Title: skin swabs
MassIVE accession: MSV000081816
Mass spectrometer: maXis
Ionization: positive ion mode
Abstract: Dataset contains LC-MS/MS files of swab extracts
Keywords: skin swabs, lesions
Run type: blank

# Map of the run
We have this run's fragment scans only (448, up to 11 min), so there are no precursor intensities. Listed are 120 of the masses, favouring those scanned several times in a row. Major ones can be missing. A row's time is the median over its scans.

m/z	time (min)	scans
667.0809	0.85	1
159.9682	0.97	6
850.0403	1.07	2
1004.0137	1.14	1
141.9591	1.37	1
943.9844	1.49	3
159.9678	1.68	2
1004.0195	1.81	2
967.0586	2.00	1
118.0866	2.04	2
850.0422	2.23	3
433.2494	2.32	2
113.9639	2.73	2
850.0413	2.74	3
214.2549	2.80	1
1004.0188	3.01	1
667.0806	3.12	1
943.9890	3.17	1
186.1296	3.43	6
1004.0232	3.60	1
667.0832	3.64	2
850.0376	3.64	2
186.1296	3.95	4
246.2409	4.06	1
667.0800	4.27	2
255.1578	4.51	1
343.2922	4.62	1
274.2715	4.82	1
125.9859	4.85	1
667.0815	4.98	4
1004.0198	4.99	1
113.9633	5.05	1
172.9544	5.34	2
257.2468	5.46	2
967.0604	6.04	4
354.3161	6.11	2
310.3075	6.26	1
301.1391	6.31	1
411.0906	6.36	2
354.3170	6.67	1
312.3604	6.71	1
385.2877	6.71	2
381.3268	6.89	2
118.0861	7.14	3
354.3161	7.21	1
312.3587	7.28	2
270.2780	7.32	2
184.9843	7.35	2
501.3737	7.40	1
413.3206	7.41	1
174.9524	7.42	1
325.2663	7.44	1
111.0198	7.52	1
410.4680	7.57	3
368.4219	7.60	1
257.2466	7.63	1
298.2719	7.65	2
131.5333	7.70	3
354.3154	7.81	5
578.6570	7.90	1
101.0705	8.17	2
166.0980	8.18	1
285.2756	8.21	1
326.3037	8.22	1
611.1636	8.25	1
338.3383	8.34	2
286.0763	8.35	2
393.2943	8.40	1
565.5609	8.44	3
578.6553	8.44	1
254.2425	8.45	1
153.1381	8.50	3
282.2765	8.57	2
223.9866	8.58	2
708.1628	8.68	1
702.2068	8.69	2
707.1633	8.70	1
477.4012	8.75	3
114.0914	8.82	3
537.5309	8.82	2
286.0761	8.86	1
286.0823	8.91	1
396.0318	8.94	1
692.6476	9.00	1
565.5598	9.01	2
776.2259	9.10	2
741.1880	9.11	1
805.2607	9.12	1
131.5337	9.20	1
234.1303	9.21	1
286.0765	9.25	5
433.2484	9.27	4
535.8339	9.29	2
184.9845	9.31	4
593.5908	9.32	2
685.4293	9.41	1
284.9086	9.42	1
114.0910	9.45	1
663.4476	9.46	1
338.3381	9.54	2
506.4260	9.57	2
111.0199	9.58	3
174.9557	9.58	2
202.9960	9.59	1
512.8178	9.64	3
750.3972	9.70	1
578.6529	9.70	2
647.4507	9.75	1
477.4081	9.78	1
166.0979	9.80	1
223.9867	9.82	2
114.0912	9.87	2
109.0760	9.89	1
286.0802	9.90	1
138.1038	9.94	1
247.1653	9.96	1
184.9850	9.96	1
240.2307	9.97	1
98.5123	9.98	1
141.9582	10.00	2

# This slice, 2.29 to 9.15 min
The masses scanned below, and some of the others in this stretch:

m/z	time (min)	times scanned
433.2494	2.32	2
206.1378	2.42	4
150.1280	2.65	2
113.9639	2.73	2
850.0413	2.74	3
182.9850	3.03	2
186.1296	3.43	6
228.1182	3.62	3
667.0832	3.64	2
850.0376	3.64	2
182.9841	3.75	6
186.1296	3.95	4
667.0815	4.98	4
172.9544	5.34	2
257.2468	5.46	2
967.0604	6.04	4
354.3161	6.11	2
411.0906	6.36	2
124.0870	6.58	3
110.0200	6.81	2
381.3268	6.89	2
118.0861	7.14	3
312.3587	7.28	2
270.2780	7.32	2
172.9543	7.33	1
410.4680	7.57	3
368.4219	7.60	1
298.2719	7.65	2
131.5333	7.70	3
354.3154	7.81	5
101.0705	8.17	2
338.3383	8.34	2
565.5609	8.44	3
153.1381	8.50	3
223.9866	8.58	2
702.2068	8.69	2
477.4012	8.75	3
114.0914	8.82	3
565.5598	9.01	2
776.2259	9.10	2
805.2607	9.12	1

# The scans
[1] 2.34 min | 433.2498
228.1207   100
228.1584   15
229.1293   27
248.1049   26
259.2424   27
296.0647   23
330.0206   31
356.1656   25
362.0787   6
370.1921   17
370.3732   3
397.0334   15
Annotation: Tentatively Dexpanthenol, CC(C)(CO)C(O)C(=O)NCCCO or a related isomer (C9H19NO4, [2M+Na]+). This ion alone may not settle the call. Confidence 0.54.

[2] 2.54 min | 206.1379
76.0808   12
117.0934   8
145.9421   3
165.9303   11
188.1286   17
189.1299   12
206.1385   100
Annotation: Composition C9H20NO4+; not identified further. This scan alone may not settle the call.

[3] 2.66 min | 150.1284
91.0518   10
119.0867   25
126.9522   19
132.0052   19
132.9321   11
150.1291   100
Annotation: Best ion formula, uncertain: C10H16N+.

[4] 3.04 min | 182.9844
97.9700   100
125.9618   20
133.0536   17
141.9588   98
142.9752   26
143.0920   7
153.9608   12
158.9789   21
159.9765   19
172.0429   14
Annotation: Reads as inorganic or metal-containing ion. This scan alone may not settle the call. Confidence 0.77.

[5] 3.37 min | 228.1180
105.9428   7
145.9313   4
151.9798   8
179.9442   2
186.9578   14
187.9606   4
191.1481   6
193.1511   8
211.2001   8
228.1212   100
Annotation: Best ion formula, uncertain: C9H19NNaO4+. This ion alone may not settle the call.

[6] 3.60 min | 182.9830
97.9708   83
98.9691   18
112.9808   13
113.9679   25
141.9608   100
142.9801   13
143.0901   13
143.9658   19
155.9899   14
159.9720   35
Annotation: Reads as inorganic or metal-containing ion. Confidence 0.80.

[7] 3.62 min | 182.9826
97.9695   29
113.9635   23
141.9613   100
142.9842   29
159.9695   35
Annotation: Reads as inorganic or metal-containing ion. Confidence 0.80.

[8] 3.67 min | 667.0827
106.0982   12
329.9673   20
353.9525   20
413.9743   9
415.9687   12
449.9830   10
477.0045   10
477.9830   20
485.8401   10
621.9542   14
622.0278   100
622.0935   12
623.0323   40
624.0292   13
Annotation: Neutral losses: C2H7N to 622.0278.

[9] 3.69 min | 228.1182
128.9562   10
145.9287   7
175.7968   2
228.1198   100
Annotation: Best ion formula, uncertain: C9H19NNaO4+. This ion alone may not settle the call.

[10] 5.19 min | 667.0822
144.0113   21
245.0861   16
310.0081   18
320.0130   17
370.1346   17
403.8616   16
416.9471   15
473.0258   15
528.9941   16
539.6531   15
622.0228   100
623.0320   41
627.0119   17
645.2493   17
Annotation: Neutral losses: C2H7N to 622.0228.

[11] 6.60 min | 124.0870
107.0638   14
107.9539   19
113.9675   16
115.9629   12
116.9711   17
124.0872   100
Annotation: Best ion formula, uncertain: C6H10N3+. The call may need more than this one scan.

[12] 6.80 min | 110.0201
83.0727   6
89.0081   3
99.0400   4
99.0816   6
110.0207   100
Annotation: Reads as inorganic or metal-containing ion. This scan alone may not settle the call. Confidence 0.74.

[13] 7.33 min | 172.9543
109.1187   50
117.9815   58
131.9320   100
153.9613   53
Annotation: Reads as inorganic or metal-containing ion. This scan alone may not settle the call. Confidence 0.76.

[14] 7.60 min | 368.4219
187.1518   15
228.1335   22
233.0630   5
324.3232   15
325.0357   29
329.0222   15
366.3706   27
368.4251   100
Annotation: Best ion formula, uncertain: C25H54N+. This scan alone may not settle the call.

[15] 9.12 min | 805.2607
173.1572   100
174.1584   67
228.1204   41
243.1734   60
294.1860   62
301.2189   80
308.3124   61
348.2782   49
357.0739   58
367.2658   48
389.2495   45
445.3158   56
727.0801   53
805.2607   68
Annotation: Unassigned.

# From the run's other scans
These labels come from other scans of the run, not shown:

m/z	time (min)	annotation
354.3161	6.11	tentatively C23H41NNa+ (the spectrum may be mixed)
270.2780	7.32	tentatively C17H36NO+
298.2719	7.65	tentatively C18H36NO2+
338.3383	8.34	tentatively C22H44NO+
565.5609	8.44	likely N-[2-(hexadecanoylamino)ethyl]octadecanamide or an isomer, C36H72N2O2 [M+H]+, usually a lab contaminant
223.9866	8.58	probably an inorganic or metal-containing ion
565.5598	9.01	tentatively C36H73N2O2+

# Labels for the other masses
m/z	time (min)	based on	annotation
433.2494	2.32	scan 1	tentatively Dexpanthenol or an isomer, C9H19NO4 [2M+Na]+
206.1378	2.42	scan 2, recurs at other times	probably C9H20NO4+ (perhaps background, or a peak's tail)
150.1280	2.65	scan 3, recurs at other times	tentatively C10H16N+ (perhaps background, or a peak's tail)
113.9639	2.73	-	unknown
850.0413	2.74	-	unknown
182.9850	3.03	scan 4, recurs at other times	probably an inorganic or metal-containing ion (perhaps background, or a peak's tail)
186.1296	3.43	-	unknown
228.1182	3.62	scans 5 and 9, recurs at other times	tentatively C9H19NNaO4+ (perhaps background, or a peak's tail)
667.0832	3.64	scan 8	unknown
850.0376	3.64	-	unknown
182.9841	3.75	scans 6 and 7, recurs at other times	probably an inorganic or metal-containing ion (perhaps background, or a peak's tail)
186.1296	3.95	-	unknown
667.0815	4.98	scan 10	unknown
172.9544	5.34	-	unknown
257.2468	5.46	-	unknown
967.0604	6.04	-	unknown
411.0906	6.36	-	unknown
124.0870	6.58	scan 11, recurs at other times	tentatively C6H10N3+ (perhaps background, or a peak's tail)
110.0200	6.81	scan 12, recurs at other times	probably an inorganic or metal-containing ion (perhaps background, or a peak's tail)
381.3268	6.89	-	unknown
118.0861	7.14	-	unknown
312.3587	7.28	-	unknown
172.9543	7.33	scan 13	probably an inorganic or metal-containing ion
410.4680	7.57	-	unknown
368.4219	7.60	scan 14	tentatively C25H54N+
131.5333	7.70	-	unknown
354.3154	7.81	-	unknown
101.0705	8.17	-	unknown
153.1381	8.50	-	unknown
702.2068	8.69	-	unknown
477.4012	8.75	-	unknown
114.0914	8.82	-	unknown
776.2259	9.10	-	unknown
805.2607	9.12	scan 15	unknown